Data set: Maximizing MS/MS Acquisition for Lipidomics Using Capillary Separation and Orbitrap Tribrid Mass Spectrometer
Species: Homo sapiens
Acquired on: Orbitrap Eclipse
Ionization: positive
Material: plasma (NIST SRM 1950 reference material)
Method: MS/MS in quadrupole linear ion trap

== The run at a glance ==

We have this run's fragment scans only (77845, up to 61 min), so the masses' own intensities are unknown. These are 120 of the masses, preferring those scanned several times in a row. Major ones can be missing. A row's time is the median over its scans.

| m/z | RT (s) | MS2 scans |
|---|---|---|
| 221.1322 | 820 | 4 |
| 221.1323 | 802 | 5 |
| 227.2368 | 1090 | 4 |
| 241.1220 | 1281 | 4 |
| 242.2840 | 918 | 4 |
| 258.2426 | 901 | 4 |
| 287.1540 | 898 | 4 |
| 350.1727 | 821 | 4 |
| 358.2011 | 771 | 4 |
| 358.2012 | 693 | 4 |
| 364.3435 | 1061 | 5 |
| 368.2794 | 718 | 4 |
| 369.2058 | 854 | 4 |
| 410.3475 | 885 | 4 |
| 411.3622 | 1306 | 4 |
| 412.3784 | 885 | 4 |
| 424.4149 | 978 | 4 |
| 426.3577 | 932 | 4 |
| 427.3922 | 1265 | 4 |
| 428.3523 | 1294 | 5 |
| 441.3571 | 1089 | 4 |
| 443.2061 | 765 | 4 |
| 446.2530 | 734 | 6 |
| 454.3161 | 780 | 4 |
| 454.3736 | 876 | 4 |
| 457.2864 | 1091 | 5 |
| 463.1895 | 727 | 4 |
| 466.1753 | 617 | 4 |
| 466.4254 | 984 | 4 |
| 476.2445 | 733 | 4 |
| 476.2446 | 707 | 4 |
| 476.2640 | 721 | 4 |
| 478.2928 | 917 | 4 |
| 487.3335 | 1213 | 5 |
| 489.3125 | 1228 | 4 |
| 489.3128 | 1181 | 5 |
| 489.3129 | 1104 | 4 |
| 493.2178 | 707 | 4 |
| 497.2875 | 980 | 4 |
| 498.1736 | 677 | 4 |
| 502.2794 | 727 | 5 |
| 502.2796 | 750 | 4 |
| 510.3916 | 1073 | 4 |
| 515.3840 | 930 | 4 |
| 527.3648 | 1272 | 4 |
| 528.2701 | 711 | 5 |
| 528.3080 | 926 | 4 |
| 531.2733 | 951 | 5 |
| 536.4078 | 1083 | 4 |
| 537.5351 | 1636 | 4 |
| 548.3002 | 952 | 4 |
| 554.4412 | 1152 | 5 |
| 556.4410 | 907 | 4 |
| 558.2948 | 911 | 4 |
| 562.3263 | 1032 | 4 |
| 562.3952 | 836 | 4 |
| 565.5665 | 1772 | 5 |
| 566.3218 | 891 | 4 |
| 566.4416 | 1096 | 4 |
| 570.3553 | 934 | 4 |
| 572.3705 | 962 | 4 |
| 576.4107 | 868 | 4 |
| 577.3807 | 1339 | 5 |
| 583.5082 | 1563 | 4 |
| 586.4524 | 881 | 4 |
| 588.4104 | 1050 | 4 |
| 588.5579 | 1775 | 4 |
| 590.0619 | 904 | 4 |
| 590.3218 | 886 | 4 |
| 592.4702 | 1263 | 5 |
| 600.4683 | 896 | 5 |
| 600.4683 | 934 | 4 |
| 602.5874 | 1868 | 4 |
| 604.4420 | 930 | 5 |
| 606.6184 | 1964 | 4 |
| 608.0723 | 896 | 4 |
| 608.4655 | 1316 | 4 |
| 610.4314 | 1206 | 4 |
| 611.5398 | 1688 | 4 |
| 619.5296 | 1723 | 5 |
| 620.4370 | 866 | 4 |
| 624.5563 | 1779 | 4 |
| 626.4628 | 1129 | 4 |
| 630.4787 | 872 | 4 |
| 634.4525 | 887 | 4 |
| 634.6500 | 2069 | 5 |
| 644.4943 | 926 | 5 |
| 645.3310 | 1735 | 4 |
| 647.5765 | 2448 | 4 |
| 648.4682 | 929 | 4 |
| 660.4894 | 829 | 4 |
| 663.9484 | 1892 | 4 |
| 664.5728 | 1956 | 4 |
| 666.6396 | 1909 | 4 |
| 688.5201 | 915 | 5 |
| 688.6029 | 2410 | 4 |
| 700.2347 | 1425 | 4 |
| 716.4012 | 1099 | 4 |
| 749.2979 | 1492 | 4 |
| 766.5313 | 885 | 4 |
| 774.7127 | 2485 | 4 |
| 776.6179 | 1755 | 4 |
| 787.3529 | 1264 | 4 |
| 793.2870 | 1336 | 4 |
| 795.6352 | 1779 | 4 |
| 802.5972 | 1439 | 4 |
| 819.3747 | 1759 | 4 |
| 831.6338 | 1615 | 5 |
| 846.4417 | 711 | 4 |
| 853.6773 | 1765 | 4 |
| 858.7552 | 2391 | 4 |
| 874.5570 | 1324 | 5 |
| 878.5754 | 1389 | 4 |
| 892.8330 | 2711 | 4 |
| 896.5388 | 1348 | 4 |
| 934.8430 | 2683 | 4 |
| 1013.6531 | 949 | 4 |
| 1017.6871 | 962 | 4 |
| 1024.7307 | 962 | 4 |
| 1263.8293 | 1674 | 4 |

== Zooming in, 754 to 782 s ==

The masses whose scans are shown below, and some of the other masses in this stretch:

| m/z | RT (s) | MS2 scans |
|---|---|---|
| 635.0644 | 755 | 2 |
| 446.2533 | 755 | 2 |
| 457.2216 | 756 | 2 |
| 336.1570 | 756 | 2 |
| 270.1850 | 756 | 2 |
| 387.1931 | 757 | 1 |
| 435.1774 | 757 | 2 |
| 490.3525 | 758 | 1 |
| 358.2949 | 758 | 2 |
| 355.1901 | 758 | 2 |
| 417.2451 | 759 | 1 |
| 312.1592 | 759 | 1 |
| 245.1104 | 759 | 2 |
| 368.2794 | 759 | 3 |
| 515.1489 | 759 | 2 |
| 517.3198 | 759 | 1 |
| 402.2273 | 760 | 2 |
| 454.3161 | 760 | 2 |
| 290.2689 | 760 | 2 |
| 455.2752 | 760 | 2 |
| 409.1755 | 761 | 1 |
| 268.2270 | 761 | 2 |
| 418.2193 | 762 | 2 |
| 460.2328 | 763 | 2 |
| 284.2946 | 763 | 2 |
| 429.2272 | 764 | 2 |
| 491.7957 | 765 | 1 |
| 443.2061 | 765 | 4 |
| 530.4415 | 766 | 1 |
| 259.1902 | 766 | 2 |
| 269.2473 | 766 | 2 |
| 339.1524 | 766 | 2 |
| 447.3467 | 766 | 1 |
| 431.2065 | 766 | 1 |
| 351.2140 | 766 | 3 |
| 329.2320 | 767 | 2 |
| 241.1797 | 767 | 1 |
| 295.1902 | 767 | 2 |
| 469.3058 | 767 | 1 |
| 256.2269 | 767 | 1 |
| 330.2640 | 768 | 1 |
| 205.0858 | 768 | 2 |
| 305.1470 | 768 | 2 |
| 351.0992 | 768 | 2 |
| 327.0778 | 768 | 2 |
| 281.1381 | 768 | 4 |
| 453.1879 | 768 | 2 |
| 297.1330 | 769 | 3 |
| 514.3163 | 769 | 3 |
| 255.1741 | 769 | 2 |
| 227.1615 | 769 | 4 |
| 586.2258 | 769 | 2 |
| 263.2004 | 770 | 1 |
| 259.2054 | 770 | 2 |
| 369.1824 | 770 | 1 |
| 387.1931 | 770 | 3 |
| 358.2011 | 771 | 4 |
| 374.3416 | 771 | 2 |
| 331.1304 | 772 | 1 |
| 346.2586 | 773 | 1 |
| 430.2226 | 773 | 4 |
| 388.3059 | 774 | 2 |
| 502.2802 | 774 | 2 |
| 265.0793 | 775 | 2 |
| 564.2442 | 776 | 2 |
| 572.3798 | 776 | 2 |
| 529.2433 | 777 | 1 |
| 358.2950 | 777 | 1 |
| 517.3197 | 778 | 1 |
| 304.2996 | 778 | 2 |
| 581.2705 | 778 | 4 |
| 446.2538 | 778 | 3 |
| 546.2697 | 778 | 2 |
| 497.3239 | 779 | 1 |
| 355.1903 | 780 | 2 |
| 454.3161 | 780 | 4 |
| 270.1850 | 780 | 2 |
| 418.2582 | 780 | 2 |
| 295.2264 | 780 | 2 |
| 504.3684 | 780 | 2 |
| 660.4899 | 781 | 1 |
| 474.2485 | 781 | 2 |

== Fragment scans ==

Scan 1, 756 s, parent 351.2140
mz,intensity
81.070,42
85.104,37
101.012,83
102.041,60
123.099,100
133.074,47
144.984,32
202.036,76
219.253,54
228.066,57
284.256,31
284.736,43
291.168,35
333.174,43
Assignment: No confident match or formula.

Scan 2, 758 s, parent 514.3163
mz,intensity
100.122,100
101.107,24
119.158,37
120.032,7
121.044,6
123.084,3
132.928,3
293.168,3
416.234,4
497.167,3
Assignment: Best ion formula, uncertain: C30H44NO6+. A better scan would help confirm this. Some main peaks are unassigned, so the spectrum may be mixed.

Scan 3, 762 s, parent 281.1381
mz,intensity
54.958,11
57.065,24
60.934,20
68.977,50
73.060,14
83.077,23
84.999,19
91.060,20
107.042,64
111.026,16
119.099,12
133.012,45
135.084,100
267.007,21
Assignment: Composition C15H21O5+; not identified further. A better scan would help confirm this. Some main peaks are unassigned, so the spectrum may be mixed.

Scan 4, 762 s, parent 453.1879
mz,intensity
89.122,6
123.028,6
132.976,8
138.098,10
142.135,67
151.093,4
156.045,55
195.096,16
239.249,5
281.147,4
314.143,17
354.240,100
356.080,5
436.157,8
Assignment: Best ion formula, uncertain: C24H30NaO7+. This ion alone may not settle the call. Some main peaks are unassigned, so the spectrum may be mixed.

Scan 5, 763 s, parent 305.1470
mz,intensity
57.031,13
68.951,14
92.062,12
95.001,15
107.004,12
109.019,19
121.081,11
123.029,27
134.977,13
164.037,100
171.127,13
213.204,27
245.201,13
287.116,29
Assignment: Best ion formula, uncertain: C14H22N2NaO4+. This ion alone may not settle the call.

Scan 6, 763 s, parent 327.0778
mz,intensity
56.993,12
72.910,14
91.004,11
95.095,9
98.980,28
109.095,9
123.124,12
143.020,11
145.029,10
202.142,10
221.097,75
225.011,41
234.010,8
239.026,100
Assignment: Unassigned.

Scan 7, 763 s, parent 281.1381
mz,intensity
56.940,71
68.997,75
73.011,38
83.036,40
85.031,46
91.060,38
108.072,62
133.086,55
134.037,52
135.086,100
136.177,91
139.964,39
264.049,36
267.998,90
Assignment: Composition C15H21O5+; not identified further. A better scan would help confirm this. Some main peaks are unassigned, so the spectrum may be mixed.

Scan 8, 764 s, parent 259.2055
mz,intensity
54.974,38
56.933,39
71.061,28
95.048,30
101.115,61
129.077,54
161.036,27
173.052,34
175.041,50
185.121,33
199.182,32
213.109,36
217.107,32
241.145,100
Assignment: Unassigned.

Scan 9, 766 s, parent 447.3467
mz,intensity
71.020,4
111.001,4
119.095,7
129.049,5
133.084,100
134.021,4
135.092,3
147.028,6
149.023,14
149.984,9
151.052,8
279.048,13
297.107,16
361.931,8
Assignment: Best ion formula, uncertain: C28H47O4+. Some main peaks are unassigned, so the spectrum may be mixed.

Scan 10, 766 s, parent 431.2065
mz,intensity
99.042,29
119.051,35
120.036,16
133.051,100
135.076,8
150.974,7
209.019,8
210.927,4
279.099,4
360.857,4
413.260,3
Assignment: Composition C24H31O7+; not identified further. A better scan would help confirm this. Some main peaks are unassigned, so the spectrum may be mixed.

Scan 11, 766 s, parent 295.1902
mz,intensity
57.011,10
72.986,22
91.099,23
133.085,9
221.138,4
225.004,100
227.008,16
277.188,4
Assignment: Reads as siloxane background ion. A better scan would help confirm this. (p = 0.93)

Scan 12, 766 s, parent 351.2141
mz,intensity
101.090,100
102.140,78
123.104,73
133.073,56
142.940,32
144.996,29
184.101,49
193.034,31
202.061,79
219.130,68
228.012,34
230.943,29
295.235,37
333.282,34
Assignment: Unknown.

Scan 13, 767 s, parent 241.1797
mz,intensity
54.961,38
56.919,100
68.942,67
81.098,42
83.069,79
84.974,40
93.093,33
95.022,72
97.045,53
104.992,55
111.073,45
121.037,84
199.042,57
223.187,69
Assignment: No annotation.

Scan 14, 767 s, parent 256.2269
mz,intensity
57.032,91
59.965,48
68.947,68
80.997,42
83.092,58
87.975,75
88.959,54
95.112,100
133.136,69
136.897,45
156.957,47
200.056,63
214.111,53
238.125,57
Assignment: Best ion formula, uncertain: C15H30NO2+.

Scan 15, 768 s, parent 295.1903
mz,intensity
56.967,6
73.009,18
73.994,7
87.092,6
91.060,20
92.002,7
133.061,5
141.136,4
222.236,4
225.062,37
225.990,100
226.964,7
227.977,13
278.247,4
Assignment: Reads as siloxane background ion. A better scan would help confirm this. (p = 0.93)

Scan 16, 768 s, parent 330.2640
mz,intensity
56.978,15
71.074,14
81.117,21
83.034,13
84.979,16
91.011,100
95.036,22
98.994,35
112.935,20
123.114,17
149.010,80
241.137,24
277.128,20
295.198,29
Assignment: Best ion formula, uncertain: C18H36NO4+. Some main peaks are unassigned, so the spectrum may be mixed.

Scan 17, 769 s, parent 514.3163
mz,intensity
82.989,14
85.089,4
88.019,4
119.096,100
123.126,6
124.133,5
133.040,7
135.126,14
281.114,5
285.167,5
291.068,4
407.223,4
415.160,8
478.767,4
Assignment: Best ion formula, uncertain: C30H44NO6+. A better scan would help confirm this. Some main peaks are unassigned, so the spectrum may be mixed.

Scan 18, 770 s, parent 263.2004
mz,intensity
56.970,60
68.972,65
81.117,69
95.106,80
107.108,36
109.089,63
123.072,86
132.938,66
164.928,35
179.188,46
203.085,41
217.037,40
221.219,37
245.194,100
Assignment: Best ion formula, uncertain: C17H27O2+. Some main peaks are unassigned, so the spectrum may be mixed.

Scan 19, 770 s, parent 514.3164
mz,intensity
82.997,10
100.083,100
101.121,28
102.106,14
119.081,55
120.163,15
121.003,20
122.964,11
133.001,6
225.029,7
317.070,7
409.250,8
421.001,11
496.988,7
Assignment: Best ion formula, uncertain: C30H44NO6+. A better scan would help confirm this. Some main peaks are unassigned, so the spectrum may be mixed.

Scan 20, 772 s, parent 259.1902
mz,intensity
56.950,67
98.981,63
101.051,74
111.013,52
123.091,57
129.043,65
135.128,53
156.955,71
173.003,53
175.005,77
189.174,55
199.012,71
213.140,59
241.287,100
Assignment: No confident match or formula.

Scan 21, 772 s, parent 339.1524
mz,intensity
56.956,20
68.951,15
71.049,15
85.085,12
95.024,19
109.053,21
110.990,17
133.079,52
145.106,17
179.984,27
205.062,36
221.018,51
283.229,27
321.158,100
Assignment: No annotation.

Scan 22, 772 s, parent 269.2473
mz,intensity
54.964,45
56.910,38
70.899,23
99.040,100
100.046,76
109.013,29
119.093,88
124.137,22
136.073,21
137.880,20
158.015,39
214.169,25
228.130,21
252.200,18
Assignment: Unknown.

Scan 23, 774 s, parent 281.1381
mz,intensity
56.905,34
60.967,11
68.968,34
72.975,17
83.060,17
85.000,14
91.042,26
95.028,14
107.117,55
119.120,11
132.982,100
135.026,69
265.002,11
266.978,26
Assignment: Composition C15H21O5+; not identified further. A better scan would help confirm this. Some main peaks are unassigned, so the spectrum may be mixed.

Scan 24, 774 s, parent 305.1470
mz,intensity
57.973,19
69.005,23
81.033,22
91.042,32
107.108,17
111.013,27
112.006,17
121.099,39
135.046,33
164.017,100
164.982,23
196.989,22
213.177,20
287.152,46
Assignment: Best ion formula, uncertain: C14H22N2NaO4+. This ion alone may not settle the call.

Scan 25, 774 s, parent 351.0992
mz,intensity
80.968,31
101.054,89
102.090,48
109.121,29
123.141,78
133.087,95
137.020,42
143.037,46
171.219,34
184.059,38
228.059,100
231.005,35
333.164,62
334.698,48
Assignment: Unknown.

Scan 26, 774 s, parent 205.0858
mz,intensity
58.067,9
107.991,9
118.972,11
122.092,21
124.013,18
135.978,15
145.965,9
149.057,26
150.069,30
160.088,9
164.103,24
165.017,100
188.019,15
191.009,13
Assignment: Best ion formula, uncertain: C12H13O3+. Some main peaks are unassigned, so the spectrum may be mixed.

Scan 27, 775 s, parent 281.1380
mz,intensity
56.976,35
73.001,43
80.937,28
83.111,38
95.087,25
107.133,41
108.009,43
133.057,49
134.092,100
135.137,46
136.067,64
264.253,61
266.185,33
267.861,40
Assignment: Composition C15H21O5+; not identified further. A better scan would help confirm this. Some main peaks are unassigned, so the spectrum may be mixed.

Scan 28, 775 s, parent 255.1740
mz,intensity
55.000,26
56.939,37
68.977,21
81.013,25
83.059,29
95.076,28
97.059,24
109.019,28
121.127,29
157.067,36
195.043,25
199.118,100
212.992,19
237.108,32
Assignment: Unknown.

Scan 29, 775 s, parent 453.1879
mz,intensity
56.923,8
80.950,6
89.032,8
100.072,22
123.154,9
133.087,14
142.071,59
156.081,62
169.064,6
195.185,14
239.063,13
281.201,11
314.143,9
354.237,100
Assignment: Best ion formula, uncertain: C24H30NaO7+. This ion alone may not settle the call. Some main peaks are unassigned, so the spectrum may be mixed.

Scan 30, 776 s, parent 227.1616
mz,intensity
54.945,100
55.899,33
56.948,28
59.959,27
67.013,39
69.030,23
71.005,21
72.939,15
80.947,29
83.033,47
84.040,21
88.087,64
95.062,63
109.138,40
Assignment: Unassigned.

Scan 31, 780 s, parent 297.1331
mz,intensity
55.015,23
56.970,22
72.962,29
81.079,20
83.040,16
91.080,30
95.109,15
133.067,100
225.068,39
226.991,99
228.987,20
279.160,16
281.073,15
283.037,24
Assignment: No confident match or formula.

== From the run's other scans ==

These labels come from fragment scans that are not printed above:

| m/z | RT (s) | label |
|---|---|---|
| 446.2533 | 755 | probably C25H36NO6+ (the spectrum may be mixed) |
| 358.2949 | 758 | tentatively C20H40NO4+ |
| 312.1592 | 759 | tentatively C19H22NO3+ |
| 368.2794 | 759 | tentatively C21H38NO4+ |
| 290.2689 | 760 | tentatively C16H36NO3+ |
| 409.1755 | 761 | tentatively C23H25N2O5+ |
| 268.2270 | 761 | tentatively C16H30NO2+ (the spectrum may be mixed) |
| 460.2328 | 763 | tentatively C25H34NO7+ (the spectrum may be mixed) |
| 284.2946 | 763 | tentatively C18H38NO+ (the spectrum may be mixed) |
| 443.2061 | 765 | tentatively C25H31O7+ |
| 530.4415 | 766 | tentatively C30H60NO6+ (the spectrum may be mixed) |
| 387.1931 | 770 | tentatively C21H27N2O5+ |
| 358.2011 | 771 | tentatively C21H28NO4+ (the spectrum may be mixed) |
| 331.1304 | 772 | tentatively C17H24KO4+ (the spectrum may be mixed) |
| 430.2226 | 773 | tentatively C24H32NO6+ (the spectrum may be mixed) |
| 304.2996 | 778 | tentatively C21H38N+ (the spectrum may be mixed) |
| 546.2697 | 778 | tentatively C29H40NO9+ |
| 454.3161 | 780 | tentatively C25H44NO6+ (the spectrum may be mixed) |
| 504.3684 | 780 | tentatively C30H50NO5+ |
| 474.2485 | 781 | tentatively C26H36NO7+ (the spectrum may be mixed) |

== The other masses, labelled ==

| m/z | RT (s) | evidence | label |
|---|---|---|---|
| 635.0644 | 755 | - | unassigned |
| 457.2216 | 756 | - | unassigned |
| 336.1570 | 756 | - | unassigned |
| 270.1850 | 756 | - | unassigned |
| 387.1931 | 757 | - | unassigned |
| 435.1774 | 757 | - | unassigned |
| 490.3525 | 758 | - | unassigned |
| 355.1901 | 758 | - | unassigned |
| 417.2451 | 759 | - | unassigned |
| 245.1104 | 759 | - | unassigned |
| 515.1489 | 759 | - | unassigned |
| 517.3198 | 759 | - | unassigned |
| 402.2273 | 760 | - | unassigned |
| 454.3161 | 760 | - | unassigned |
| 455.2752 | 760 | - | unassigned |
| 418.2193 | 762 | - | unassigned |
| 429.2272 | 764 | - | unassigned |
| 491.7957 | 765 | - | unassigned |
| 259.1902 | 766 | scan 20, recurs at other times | unassigned (perhaps background, or a peak's tail) |
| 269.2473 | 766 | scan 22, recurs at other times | unassigned (perhaps background, or a peak's tail) |
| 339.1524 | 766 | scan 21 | unassigned |
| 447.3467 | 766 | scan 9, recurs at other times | tentatively C28H47O4+ (the spectrum may be mixed) (perhaps background, or a peak's tail) |
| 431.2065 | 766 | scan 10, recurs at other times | probably C24H31O7+ (the spectrum may be mixed) (perhaps background, or a peak's tail) |
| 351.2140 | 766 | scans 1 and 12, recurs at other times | unassigned (perhaps background, or a peak's tail) |
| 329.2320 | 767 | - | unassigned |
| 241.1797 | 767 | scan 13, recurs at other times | unassigned (perhaps background, or a peak's tail) |
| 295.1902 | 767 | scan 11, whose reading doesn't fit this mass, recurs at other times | unassigned (perhaps background, or a peak's tail) |
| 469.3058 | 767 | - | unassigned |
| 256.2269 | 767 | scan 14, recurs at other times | tentatively C15H30NO2+ (perhaps background, or a peak's tail) |
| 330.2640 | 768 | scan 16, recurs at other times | tentatively C18H36NO4+ (the spectrum may be mixed) (perhaps background, or a peak's tail) |
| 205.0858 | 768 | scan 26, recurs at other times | tentatively C12H13O3+ (the spectrum may be mixed) (perhaps background, or a peak's tail) |
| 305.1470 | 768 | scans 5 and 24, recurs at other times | tentatively C14H22N2NaO4+ (perhaps background, or a peak's tail) |
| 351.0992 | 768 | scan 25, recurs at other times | unassigned (perhaps background, or a peak's tail) |
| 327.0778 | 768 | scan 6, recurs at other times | unassigned (perhaps background, or a peak's tail) |
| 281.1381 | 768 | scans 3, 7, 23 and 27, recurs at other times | probably C15H21O5+ (the spectrum may be mixed) (perhaps background, or a peak's tail) |
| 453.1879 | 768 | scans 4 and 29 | tentatively C24H30NaO7+ (the spectrum may be mixed) |
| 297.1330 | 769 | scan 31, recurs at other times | unassigned (perhaps background, or a peak's tail) |
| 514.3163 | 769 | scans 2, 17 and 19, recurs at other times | tentatively C30H44NO6+ (the spectrum may be mixed) (perhaps background, or a peak's tail) |
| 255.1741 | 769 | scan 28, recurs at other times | unassigned (perhaps background, or a peak's tail) |
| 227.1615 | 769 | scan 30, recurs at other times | unassigned (perhaps background, or a peak's tail) |
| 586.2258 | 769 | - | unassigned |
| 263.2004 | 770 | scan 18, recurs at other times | tentatively C17H27O2+ (the spectrum may be mixed) (perhaps background, or a peak's tail) |
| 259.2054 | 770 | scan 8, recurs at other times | unassigned (perhaps background, or a peak's tail) |
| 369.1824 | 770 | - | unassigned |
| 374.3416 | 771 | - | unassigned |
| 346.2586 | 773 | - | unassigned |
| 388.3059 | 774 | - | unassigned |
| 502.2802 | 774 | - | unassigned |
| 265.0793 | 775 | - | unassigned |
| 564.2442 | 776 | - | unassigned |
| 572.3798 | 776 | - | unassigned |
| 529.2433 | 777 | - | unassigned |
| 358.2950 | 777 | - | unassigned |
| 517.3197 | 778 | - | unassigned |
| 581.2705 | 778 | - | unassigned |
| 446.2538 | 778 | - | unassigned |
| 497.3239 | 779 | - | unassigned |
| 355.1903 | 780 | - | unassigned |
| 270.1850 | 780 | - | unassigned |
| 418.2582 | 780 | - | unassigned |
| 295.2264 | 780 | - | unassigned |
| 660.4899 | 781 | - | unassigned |